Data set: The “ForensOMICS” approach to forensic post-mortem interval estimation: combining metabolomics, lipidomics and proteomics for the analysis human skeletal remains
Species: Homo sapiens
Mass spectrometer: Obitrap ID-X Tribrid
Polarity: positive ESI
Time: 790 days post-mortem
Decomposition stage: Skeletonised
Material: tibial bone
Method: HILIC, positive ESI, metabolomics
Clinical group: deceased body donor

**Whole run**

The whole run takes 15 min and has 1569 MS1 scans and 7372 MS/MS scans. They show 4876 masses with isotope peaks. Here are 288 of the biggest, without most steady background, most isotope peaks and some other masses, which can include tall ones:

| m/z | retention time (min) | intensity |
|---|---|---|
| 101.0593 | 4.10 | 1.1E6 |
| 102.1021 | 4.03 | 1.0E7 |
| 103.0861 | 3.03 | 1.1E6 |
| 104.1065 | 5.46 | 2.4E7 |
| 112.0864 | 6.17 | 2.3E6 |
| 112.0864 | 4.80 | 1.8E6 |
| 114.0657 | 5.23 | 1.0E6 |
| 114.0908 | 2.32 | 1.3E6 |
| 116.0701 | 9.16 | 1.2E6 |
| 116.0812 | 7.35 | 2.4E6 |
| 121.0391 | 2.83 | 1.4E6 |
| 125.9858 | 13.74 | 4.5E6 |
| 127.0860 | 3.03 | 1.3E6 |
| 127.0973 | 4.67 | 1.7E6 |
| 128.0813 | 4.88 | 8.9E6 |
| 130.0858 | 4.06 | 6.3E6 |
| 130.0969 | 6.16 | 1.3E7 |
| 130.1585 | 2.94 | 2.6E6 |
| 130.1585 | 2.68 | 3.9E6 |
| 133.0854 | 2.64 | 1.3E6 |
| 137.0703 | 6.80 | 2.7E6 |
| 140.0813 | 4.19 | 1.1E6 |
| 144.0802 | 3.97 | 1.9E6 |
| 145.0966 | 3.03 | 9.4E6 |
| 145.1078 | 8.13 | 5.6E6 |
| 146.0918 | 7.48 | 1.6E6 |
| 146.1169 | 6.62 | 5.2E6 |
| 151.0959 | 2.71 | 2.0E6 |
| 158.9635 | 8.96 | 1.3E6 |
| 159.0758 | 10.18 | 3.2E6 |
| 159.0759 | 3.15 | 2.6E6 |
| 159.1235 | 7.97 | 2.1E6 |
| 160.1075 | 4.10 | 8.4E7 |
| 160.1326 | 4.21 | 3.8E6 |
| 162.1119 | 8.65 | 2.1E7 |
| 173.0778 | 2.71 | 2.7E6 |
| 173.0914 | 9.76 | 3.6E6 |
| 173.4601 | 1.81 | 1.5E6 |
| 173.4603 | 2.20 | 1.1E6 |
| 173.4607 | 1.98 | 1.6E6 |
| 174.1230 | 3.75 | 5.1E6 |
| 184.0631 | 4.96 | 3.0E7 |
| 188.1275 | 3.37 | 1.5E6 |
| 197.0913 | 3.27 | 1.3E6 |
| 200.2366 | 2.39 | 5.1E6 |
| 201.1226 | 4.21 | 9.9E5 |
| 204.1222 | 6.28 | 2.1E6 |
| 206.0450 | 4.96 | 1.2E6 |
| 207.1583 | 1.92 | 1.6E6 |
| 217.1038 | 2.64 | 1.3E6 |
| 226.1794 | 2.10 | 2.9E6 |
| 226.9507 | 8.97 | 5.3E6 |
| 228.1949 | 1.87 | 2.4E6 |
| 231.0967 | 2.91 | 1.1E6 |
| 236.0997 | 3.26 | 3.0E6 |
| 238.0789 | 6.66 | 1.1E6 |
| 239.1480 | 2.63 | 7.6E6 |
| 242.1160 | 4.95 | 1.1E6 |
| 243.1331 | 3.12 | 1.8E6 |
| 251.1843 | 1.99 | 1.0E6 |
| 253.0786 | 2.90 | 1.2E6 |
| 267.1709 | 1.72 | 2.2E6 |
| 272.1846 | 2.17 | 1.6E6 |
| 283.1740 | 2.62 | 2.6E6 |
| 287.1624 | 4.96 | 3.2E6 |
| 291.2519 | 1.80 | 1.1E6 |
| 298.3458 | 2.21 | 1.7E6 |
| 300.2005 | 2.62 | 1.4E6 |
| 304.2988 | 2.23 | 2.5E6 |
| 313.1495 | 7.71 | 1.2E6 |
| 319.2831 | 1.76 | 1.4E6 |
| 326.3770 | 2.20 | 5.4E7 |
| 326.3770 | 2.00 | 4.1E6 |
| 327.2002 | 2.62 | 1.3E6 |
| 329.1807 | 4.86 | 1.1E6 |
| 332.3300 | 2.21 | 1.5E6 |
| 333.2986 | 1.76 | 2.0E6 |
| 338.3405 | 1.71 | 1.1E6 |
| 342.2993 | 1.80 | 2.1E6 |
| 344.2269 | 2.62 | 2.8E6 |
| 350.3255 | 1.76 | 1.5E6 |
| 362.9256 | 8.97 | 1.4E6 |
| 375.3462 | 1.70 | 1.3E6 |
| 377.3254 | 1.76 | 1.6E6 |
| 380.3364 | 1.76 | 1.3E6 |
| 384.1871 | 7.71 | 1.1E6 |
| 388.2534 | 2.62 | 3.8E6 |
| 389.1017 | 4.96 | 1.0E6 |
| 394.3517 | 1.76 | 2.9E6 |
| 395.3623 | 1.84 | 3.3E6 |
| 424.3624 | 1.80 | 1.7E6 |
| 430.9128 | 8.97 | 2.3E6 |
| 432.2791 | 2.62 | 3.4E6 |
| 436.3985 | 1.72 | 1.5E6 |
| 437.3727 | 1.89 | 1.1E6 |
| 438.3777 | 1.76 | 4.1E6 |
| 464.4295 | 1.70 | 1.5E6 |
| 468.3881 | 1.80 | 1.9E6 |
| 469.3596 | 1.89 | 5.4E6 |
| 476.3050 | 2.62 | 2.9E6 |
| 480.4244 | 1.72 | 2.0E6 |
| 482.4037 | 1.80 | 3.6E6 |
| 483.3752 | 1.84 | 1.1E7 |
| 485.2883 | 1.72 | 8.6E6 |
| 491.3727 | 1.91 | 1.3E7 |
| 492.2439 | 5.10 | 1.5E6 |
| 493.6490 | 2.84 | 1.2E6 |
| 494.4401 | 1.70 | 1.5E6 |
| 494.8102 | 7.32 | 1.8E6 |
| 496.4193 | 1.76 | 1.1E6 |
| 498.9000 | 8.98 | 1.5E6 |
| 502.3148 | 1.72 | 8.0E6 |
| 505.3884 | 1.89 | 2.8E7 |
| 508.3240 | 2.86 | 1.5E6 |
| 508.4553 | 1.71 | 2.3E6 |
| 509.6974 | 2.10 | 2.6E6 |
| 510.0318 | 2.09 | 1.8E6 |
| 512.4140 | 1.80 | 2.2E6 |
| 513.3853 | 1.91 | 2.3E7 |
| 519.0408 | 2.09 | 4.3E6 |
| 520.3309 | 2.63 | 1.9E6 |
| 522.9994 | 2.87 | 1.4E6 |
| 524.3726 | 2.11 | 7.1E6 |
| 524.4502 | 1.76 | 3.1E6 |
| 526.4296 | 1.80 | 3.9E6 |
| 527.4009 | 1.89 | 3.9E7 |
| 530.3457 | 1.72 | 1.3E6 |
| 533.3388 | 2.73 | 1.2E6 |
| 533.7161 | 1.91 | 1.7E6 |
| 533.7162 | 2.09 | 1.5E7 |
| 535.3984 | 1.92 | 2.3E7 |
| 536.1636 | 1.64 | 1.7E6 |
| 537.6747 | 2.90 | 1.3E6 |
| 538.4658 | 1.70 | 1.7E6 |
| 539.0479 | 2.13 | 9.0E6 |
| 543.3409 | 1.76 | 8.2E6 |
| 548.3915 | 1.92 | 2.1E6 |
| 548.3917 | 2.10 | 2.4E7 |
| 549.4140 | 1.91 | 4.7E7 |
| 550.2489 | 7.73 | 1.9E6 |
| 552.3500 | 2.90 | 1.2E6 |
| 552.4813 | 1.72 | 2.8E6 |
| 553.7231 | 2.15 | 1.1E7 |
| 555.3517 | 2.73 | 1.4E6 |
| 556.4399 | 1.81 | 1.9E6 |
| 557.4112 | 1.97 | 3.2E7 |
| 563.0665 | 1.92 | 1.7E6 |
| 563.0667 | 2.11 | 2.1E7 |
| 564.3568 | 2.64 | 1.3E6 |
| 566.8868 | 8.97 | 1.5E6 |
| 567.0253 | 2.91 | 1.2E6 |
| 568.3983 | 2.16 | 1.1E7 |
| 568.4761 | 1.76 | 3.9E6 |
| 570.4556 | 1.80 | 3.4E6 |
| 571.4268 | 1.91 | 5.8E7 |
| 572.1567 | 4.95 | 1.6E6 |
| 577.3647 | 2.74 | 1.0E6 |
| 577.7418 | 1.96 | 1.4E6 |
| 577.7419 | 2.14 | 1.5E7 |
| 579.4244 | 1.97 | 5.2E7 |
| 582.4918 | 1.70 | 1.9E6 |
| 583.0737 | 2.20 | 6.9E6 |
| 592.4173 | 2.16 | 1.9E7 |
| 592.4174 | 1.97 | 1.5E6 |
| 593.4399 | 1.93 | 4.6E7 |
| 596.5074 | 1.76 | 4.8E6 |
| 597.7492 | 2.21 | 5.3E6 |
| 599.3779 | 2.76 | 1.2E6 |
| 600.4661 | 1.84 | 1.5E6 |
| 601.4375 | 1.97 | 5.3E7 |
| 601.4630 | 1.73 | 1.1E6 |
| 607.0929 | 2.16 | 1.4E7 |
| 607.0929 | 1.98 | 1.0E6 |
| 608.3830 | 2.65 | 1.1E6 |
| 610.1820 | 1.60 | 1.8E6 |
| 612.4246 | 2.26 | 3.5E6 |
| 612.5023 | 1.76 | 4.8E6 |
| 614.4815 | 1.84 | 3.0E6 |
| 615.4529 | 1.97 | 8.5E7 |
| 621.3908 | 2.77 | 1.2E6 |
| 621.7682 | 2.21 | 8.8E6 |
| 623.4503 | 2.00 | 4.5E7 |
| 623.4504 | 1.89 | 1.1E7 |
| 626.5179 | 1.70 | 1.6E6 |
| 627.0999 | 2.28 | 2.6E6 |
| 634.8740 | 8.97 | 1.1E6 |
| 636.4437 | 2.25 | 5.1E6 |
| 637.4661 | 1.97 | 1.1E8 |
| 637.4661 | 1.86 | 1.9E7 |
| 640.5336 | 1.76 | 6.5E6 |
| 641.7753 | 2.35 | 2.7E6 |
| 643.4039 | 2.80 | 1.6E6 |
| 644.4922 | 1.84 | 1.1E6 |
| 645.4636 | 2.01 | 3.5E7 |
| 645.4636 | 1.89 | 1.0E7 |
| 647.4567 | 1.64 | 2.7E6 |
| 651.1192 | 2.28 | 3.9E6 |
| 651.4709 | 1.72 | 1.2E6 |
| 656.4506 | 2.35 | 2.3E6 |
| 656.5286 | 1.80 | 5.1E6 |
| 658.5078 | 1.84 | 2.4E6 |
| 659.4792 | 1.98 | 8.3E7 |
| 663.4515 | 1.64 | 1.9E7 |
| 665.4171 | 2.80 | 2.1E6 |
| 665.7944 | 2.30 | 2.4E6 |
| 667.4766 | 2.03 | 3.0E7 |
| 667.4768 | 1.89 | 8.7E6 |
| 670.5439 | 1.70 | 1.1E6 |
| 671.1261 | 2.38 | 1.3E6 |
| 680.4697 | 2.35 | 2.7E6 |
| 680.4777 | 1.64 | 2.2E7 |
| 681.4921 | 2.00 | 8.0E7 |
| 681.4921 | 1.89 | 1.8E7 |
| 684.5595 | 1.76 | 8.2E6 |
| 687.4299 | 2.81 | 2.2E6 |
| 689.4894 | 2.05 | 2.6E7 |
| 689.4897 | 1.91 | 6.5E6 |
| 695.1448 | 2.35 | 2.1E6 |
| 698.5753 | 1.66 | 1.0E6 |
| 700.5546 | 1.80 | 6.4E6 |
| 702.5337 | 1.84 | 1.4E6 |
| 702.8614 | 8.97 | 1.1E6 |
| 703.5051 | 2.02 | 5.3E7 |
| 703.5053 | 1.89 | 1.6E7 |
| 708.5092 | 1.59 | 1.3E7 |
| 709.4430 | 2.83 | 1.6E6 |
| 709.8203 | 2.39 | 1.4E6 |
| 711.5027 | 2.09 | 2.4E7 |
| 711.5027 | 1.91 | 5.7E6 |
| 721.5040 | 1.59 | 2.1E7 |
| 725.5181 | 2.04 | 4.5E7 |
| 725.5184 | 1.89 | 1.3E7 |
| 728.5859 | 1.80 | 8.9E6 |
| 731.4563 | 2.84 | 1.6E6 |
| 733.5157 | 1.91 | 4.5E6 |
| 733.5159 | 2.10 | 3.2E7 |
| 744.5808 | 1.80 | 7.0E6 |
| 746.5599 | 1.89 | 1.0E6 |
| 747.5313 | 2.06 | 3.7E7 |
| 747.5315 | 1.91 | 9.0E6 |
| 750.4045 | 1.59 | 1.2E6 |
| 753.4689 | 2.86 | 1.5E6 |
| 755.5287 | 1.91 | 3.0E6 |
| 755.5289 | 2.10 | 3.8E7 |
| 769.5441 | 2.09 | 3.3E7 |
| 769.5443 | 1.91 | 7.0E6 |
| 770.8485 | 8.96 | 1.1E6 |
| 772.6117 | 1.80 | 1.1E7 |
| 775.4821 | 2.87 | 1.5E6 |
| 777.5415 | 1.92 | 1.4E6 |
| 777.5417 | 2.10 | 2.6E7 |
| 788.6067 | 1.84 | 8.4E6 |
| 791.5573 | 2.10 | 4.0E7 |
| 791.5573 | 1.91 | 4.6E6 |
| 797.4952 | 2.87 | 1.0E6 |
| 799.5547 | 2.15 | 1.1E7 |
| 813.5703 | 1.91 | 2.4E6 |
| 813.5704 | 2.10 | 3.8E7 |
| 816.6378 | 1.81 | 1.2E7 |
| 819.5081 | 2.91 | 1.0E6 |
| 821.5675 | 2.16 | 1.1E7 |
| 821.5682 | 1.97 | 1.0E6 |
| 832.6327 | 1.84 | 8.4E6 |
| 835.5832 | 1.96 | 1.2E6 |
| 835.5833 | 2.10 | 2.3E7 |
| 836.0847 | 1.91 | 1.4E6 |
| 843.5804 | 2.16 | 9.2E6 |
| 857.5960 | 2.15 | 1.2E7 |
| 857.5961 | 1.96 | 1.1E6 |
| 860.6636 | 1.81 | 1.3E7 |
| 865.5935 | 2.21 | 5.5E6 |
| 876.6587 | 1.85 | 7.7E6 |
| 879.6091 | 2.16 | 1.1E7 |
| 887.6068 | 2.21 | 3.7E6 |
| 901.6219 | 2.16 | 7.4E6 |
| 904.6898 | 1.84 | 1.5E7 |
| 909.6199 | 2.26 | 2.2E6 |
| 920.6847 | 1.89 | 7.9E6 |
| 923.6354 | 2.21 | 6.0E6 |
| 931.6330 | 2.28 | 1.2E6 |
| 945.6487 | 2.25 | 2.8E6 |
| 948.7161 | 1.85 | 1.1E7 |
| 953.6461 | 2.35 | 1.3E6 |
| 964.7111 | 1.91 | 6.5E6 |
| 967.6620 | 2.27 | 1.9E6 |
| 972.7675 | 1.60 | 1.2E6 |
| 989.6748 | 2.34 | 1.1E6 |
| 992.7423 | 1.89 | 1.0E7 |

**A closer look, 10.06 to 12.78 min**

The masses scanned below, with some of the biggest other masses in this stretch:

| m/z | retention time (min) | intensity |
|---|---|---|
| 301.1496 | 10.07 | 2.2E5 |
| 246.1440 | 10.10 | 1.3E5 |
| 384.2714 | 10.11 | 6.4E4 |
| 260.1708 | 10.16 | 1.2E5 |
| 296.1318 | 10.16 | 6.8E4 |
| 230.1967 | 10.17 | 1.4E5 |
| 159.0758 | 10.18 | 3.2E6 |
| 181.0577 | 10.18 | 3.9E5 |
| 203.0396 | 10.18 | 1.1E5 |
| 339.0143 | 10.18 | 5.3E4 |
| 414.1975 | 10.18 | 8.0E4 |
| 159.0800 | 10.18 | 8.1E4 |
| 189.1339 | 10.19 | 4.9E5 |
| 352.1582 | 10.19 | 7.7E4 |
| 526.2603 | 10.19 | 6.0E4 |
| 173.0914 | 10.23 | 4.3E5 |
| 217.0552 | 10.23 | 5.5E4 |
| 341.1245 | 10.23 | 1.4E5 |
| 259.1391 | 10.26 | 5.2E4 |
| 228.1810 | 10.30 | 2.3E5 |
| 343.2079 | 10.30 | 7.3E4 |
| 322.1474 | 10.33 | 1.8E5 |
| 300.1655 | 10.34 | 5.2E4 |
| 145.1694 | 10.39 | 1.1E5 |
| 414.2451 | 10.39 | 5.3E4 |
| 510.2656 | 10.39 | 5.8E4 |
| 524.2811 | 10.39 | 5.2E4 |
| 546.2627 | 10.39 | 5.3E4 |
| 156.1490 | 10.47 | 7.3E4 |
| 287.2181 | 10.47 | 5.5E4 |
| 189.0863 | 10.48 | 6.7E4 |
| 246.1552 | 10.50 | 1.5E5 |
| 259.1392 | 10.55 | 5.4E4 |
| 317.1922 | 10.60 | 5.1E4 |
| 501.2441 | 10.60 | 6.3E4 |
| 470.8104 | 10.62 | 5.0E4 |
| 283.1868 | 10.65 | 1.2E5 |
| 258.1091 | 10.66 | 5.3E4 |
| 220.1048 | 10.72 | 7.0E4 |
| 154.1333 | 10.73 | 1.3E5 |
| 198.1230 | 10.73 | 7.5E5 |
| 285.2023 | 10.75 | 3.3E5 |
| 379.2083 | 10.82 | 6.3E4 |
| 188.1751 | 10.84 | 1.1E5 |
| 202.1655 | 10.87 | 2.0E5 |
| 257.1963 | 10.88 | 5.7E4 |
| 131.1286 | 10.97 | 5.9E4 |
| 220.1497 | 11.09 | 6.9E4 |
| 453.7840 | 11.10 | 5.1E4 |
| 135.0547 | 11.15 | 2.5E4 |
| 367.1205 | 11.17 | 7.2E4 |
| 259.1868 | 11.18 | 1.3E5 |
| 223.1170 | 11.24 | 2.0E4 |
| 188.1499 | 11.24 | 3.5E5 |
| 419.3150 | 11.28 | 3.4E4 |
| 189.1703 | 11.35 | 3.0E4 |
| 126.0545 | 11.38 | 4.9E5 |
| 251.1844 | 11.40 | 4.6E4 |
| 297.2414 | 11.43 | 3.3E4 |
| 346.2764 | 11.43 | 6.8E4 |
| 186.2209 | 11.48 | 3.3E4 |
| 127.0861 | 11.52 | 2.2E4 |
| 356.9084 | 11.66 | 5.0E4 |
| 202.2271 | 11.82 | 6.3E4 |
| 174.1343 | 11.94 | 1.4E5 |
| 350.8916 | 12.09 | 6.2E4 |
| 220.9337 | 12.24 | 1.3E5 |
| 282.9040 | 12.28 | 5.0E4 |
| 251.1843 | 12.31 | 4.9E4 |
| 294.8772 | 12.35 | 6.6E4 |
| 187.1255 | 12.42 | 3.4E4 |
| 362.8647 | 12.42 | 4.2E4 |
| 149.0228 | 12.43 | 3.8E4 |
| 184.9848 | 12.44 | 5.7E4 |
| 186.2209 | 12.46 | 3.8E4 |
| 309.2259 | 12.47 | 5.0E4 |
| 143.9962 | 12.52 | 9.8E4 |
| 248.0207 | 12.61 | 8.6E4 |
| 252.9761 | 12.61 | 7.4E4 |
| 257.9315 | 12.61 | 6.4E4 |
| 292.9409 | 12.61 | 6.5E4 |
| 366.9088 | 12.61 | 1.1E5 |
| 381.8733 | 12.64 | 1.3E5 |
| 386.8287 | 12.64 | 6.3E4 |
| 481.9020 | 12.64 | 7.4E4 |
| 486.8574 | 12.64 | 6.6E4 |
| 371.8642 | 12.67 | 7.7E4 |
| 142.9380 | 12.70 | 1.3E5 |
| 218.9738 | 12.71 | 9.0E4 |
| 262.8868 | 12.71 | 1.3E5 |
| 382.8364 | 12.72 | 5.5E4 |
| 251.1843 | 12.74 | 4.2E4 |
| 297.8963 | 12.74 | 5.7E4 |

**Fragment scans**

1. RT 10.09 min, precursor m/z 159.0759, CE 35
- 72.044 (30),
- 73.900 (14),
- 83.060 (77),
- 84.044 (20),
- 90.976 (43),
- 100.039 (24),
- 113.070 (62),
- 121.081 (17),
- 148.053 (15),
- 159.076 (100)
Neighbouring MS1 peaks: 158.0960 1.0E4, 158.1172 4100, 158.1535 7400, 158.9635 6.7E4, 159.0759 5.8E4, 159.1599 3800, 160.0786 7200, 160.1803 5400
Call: Likely formula C6H10N2O3 ([M+H]+, ion C6H11N2O3+).
Candidates for C6H10N2O3 [M+H]+, with the chance of each:
  5-hydroxyectoine, CC1=NC(C(=O)O)C(O)CN1 0.41
  none of these 0.59

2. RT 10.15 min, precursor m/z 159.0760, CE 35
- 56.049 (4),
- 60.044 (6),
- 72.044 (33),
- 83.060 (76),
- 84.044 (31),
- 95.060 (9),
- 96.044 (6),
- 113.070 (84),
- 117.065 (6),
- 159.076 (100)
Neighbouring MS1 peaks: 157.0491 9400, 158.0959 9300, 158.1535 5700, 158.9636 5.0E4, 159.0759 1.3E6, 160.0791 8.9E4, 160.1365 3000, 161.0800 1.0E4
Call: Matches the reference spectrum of 5-hydroxyectoine. Formula C6H10N2O3, ion [M+H]+, structure CC1=NC(C(=O)O)C(O)CN1.

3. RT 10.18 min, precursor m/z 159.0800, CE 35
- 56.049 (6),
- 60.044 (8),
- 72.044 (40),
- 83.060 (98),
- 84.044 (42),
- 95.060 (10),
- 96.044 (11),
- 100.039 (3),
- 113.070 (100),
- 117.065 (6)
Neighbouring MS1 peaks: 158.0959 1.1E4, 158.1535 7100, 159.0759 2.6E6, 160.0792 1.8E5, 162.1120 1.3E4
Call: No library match. No formula scored well. The spectrum may be mixed.

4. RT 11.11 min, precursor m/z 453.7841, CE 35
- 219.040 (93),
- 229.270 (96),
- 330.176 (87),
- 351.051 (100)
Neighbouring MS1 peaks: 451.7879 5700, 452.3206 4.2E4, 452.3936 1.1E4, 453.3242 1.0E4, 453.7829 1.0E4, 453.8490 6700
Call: Likely inorganic or metal-containing ion. A better scan would help confirm this. The spectrum may be mixed.

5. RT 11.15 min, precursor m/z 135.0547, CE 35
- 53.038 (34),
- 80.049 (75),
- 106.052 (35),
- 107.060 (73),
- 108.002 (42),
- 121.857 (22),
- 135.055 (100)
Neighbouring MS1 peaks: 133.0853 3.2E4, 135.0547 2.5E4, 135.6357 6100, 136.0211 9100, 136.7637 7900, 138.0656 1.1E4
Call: Likely formula C7H6N2O ([M+H]+, ion C7H7N2O+).

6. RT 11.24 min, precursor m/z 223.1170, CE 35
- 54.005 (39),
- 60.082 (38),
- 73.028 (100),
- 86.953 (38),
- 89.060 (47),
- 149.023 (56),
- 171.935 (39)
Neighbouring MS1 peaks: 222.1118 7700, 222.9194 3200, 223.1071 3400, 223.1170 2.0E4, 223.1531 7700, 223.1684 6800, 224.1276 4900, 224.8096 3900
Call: Ion formula probably C9H19O6+. Some main peaks are unassigned, so the spectrum may be mixed. The spectrum may be mixed.

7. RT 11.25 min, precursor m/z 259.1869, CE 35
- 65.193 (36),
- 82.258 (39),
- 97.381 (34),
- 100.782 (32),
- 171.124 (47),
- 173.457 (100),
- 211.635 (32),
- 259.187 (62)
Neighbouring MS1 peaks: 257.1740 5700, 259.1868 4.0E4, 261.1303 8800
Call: Composition C10H23N6O2+; not identified further. A better scan would help confirm this. Some main peaks are unassigned, so the spectrum may be mixed.

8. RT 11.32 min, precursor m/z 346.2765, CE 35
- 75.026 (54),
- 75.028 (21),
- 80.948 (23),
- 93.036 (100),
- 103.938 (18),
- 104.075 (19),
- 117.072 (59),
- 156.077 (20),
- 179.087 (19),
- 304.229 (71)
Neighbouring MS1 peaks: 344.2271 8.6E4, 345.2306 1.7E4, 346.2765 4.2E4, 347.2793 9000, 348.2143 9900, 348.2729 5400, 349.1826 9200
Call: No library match. Formula candidates: C19H40NO2S+ 0.10. Losses from the precursor: C3H6 to 304.229.

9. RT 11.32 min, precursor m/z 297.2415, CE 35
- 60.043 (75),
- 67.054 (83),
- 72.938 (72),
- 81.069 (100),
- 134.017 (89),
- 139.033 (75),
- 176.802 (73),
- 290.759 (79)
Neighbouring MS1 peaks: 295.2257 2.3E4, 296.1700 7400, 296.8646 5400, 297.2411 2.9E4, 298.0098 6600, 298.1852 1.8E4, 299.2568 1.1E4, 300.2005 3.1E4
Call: Ion formula probably C18H33O3+. Some main peaks are unassigned, so the spectrum may be mixed.

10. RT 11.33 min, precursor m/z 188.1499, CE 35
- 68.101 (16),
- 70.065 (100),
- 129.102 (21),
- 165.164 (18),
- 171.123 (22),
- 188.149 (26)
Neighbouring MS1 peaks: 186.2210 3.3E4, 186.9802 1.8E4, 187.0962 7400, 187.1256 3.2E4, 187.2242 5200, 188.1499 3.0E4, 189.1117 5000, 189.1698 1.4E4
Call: Likely formula C7H17N5O ([M+H]+, ion C7H18N5O+).
Candidates for C7H17N5O [M+H]+, with the chance of each:
  2-amino-5-(diaminomethylideneamino)-N-methylpentanamide, CNC(=O)C(N)CCCN=C(N)N 0.15
  2-amino-3-(diaminomethylideneamino)-N-methylpentanamide, CCC(N=C(N)N)C(N)C(=O)NC 0.06
  N-[1-amino-4-(diaminomethylideneamino)butan-2-yl]acetamide, CC(=O)NC(CN)CCN=C(N)N 0.05
  2-(2-morpholin-4-ylethylamino)guanidine, NC(N)=NNCCN1CCOCC1 0.03
  none of these 0.71

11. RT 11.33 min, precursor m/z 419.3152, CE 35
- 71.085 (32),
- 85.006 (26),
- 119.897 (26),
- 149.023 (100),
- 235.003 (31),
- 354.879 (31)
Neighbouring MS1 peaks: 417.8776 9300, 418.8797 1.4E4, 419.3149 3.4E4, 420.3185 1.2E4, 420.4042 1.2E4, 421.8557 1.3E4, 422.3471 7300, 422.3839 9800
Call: Composition C26H43O4+; not identified further. Class: Benzene and substituted derivatives. A better scan would help confirm this.
Candidates for C26H42O4 [M+H]+, with the chance of each:
  Maxacalcitol, C=C1C(=CC=C2CCCC3(C)C2CCC3C(C)OCCC(C)(C)O)CC(O)CC1O 0.28
  none of these 0.72

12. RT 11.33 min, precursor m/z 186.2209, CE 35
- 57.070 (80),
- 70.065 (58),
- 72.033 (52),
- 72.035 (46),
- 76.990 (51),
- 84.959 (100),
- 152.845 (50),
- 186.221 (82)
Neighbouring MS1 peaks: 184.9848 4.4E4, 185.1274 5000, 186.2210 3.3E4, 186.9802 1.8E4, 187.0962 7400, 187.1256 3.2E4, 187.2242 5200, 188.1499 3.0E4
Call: Ion formula probably C12H28N+. Some main peaks are unassigned, so the spectrum may be mixed.

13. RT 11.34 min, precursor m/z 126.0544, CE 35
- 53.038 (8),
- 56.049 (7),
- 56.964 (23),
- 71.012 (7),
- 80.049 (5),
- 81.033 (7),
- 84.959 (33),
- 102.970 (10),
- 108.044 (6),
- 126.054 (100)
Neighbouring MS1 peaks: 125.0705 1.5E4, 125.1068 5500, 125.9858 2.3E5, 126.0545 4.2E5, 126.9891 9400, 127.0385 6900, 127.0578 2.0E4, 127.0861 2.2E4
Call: Likely formula C6H7NO2 ([M+H]+, ion C6H8NO2+).

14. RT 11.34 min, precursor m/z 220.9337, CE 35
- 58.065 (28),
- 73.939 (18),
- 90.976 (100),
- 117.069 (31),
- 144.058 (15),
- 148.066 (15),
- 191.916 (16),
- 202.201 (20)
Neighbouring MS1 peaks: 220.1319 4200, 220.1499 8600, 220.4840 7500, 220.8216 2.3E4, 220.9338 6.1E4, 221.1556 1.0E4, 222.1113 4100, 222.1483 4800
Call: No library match. No formula scored well.

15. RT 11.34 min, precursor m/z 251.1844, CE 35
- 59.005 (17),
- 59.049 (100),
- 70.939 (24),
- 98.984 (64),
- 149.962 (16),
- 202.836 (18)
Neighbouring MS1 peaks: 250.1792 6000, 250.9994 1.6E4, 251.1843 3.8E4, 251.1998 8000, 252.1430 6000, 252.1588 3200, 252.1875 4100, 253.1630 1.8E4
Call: Ion formula probably C12H27O5+. A better scan would help confirm this. Some main peaks are unassigned, so the spectrum may be mixed.

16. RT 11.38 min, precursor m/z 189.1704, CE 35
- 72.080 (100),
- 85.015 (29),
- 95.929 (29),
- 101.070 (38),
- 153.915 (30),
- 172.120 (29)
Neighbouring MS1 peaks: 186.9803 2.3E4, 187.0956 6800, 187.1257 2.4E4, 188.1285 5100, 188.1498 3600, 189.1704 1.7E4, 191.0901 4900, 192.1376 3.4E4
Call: Likely formula C8H20N4O ([M+H]+, ion C8H21N4O+). A better scan would help confirm this.
Candidates for C8H20N4O [M+H]+, with the chance of each:
  3-(4-aminobutylamino)propylurea, NCCCCNCCCNC(N)=O 0.34
  2-(4-aminobutyl)-1-(2-methoxyethyl)guanidine, COCCNC(N)=NCCCCN 0.07
  none of these 0.59

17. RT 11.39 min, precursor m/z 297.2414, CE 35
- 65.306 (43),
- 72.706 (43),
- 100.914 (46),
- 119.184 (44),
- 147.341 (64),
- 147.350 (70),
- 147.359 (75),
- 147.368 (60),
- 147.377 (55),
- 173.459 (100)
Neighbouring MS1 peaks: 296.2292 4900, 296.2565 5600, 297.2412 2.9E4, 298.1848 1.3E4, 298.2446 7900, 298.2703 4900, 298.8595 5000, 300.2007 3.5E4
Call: Composition C18H33O3+; not identified further. A better scan would help confirm this. Some main peaks are unassigned, so the spectrum may be mixed.

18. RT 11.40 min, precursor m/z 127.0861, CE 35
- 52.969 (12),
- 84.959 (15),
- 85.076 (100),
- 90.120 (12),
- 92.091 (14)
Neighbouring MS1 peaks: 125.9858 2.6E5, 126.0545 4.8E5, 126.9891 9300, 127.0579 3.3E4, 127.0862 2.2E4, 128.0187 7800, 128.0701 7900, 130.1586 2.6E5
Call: Likely formula C6H10N2O ([M+H]+, ion C6H11N2O+). The spectrum may be mixed.

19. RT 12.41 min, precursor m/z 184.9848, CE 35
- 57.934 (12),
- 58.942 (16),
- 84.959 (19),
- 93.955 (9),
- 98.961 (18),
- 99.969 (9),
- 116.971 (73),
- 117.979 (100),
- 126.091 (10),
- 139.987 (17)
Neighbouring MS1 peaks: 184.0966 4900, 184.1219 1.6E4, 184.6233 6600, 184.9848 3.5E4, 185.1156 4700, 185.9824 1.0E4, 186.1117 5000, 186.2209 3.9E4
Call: Likely inorganic or metal-containing ion.

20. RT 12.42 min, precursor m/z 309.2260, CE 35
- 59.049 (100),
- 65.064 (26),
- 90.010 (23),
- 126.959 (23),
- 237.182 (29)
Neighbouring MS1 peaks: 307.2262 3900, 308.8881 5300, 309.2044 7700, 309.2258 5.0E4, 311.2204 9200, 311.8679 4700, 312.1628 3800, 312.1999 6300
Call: Tentatively PPG (5), CC(O)COC(C)COC(C)COC(C)COC(C)CO (C15H32O6, [M+H]+).

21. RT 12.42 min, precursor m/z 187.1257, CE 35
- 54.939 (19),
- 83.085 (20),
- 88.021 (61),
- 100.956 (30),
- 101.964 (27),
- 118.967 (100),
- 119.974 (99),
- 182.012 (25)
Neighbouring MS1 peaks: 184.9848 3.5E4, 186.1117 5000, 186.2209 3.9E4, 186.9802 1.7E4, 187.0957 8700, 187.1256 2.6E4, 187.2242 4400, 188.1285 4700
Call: Composition C9H19N2S+; not identified further. A better scan would help confirm this. Some main peaks are unassigned, so the spectrum may be mixed. The spectrum may be mixed.

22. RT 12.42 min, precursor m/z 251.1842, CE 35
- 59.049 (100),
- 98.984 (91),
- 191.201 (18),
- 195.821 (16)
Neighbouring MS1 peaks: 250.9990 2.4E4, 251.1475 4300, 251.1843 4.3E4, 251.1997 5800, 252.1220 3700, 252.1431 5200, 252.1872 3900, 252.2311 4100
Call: Ion formula probably C12H27O5+.

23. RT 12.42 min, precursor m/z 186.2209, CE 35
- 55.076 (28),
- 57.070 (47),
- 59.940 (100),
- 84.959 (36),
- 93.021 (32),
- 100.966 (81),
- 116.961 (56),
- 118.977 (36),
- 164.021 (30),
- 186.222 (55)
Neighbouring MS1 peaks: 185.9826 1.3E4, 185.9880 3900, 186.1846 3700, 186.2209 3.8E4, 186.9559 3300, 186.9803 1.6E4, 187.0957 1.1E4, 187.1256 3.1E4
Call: Ion formula probably C12H28N+. A better scan would help confirm this. Some main peaks are unassigned, so the spectrum may be mixed.

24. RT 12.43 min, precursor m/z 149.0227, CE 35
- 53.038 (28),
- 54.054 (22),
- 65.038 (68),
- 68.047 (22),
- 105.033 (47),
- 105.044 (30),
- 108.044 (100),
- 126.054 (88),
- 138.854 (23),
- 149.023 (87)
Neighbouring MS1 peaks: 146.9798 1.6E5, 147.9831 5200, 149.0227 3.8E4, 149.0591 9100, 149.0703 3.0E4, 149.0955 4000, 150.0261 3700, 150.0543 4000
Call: Ion formula probably C8H5O3+. May be an in-source fragment. Some main peaks are unassigned, so the spectrum may be mixed. The spectrum may be mixed.

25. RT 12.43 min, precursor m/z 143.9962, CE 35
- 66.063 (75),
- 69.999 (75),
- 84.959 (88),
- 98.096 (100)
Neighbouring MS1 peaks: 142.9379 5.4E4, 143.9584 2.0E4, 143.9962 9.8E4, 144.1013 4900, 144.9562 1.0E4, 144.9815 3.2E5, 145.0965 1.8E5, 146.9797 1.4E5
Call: Likely inorganic or metal-containing ion. A better scan would help confirm this.

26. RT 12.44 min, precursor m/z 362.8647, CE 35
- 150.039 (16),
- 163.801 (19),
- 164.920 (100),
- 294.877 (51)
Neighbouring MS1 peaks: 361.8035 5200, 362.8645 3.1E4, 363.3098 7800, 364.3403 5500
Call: Likely inorganic or metal-containing ion.

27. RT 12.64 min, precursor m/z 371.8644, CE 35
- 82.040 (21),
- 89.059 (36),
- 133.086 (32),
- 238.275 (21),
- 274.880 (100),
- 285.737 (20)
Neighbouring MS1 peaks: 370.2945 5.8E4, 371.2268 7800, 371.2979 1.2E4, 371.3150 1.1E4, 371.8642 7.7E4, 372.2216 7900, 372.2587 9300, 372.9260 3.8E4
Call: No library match. No formula scored well.

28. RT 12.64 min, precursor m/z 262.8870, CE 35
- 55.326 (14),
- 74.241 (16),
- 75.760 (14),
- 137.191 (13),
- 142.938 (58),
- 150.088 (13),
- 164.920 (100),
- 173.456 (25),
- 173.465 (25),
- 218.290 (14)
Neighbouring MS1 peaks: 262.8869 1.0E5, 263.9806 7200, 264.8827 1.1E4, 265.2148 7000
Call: Likely inorganic or metal-containing ion. A better scan would help confirm this.

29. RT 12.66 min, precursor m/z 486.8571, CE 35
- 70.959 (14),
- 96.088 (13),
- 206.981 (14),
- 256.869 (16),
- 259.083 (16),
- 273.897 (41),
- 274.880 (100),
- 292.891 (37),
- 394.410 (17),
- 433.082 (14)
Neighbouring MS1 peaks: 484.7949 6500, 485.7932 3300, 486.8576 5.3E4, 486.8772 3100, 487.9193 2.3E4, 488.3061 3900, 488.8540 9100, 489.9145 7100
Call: Likely inorganic or metal-containing ion.

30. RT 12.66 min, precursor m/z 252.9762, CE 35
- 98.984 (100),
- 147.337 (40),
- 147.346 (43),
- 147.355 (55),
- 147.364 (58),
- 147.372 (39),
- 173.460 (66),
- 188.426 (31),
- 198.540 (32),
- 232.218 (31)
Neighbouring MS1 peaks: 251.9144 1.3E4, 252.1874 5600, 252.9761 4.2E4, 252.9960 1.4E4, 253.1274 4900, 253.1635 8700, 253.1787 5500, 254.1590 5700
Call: Likely inorganic or metal-containing ion. A better scan would help confirm this. The spectrum may be mixed.

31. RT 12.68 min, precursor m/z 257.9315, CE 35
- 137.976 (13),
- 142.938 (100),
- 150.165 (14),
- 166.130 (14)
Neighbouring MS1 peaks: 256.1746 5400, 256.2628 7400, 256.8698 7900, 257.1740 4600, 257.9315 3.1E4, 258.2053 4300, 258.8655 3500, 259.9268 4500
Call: Likely inorganic or metal-containing ion.

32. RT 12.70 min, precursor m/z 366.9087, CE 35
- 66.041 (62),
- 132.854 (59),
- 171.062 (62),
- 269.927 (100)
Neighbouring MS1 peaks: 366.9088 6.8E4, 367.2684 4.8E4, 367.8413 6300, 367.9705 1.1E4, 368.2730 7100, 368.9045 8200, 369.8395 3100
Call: Likely inorganic or metal-containing ion. A better scan would help confirm this.

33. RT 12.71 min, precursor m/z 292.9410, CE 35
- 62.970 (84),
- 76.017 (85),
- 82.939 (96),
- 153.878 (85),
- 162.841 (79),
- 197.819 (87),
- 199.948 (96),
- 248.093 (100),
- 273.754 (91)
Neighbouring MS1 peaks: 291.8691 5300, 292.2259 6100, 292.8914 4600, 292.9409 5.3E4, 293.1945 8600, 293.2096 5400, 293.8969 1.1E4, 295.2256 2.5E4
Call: Likely inorganic or metal-containing ion.

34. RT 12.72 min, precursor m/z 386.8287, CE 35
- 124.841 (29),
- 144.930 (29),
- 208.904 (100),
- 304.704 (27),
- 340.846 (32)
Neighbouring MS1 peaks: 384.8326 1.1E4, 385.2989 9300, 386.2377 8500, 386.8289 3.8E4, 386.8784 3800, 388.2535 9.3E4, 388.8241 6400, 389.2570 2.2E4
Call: Likely inorganic or metal-containing ion.

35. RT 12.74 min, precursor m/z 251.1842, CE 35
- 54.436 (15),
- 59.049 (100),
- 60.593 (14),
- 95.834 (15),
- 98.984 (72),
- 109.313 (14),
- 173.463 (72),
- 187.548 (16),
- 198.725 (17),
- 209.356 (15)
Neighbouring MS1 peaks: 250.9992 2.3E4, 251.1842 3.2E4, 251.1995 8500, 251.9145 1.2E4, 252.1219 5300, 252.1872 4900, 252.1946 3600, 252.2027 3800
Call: Composition C12H27O5+; not identified further. A better scan would help confirm this. Some main peaks are unassigned, so the spectrum may be mixed.

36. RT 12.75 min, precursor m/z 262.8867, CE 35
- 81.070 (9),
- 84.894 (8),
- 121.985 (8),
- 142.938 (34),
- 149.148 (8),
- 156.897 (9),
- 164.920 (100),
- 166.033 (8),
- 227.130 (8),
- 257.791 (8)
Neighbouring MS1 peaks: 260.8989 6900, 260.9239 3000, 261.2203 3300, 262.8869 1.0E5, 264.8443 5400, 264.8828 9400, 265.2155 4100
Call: Likely inorganic or metal-containing ion. A better scan would help confirm this.

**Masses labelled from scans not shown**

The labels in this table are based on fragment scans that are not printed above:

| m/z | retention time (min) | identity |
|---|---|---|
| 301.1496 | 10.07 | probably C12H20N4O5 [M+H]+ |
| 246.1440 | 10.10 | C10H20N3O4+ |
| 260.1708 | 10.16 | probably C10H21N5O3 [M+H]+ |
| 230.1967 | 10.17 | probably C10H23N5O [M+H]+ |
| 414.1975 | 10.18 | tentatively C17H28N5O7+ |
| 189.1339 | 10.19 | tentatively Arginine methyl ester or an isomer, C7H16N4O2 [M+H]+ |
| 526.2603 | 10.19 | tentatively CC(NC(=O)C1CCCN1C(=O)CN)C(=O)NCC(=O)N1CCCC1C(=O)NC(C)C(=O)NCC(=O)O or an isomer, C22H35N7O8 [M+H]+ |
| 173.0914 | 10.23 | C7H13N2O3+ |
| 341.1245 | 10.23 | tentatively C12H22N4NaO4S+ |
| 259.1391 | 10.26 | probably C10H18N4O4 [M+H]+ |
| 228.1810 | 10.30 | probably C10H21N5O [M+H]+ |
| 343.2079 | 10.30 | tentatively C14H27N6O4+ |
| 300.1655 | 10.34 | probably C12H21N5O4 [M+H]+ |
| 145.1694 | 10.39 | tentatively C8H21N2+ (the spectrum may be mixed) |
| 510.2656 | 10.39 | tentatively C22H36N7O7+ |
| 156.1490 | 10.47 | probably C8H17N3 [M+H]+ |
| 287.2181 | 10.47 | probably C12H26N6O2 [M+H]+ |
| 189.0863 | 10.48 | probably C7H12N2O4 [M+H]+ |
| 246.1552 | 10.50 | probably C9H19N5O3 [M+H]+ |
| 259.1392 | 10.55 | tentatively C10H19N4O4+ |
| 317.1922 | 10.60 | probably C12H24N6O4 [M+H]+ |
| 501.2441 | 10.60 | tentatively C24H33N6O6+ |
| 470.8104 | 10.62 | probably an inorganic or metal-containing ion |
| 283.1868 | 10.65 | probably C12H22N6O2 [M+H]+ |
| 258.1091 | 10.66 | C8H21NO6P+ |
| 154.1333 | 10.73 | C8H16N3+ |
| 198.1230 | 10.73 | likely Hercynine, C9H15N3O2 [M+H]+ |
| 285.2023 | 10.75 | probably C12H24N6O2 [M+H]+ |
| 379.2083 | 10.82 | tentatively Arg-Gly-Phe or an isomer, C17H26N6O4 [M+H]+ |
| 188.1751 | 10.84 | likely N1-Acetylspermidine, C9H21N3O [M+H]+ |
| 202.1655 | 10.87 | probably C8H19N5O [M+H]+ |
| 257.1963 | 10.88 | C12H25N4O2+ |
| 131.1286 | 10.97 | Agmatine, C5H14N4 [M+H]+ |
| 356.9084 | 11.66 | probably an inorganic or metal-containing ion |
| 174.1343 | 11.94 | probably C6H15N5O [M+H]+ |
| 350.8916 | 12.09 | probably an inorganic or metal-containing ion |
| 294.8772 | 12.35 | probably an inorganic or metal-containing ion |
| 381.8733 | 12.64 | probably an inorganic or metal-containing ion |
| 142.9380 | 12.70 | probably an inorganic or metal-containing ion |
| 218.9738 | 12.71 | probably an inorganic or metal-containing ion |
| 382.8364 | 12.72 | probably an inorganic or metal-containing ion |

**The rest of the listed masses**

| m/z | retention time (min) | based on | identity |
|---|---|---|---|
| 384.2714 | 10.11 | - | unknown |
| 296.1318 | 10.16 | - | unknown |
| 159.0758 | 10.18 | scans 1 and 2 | putatively 5-hydroxyectoine, C6H10N2O3 [M+H]+ |
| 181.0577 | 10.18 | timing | probably [M+Na]+ of the molecule that gives 159.0758 (putatively 5-hydroxyectoine) |
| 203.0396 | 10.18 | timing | probably [M+2Na-H]+ of the molecule that gives 159.0758 (putatively 5-hydroxyectoine) |
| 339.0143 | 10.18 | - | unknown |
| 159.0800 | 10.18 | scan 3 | unknown |
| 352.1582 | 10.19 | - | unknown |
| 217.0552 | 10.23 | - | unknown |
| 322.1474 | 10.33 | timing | probably [M+Na]+ of the molecule that gives 300.1655 (C12H21N5O4) |
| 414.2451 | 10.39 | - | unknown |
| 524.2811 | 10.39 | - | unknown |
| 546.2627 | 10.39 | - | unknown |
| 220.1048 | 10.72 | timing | probably [M+Na]+ of the molecule that gives 198.1230 (likely Hercynine) |
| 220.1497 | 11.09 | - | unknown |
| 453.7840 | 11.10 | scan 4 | probably an inorganic or metal-containing ion |
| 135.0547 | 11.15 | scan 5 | probably C7H6N2O [M+H]+ |
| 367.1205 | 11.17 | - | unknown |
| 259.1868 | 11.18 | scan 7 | probably C10H23N6O2+ (the spectrum may be mixed) |
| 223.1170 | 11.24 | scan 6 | tentatively C9H19O6+ (the spectrum may be mixed) |
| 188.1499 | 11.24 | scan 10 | probably C7H17N5O [M+H]+ |
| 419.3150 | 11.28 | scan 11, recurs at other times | probably C26H43O4+ (perhaps background, or a peak's tail) |
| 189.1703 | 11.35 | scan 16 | probably C8H20N4O [M+H]+ |
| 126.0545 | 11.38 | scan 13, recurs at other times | probably C6H7NO2 [M+H]+ (perhaps background, or a peak's tail) |
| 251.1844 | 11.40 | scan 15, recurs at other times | tentatively C12H27O5+ (the spectrum may be mixed) (perhaps background, or a peak's tail) |
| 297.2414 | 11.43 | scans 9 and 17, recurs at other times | tentatively C18H33O3+ (the spectrum may be mixed) (perhaps background, or a peak's tail) |
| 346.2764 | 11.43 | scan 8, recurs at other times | unknown (perhaps background, or a peak's tail) |
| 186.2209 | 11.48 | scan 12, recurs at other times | tentatively C12H28N+ (the spectrum may be mixed) (perhaps background, or a peak's tail) |
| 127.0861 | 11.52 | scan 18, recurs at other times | probably C6H10N2O [M+H]+ (the spectrum may be mixed) (perhaps background, or a peak's tail) |
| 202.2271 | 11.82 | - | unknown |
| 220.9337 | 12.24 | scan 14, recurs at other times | unknown (perhaps background, or a peak's tail) |
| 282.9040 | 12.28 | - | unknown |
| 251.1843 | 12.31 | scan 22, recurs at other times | tentatively C12H27O5+ (perhaps background, or a peak's tail) |
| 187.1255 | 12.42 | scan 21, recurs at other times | probably C9H19N2S+ (the spectrum may be mixed) (perhaps background, or a peak's tail) |
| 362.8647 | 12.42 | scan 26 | probably an inorganic or metal-containing ion |
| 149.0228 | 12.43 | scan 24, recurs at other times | tentatively C8H5O3+ (the spectrum may be mixed) (perhaps background, or a peak's tail) |
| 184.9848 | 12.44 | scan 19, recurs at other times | probably an inorganic or metal-containing ion (perhaps background, or a peak's tail) |
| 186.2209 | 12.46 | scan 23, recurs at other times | tentatively C12H28N+ (the spectrum may be mixed) (perhaps background, or a peak's tail) |
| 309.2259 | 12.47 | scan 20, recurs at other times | tentatively PPG (5), C15H32O6 [M+H]+, usually a lab contaminant (perhaps background, or a peak's tail) |
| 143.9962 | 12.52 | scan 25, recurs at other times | probably an inorganic or metal-containing ion (perhaps background, or a peak's tail) |
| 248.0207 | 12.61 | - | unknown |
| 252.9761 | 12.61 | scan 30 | probably an inorganic or metal-containing ion |
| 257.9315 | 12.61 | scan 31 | probably an inorganic or metal-containing ion |
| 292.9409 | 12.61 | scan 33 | probably an inorganic or metal-containing ion |
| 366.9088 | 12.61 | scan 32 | probably an inorganic or metal-containing ion |
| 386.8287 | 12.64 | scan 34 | probably an inorganic or metal-containing ion |
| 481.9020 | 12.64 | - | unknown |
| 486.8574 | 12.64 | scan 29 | probably an inorganic or metal-containing ion |
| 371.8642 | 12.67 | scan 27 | unknown |
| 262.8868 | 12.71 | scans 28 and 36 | probably an inorganic or metal-containing ion |
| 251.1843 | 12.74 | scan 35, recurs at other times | probably C12H27O5+ (the spectrum may be mixed) (perhaps background, or a peak's tail) |
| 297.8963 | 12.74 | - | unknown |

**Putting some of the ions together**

- At 10.18 min, 3 masses probably come from one molecule, putatively 5-hydroxyectoine (C6H10N2O3): 159.0758 [M+H]+, 181.0577 [M+Na]+ and 203.0396 [M+2Na-H]+.
- At 10.34 min, 2 masses probably come from one molecule, C12H21N5O4: 300.1655 [M+H]+ and 322.1474 [M+Na]+.
- At 10.73 min, 2 masses probably come from one molecule, likely Hercynine (C9H15N3O2): 198.1230 [M+H]+ and 220.1048 [M+Na]+.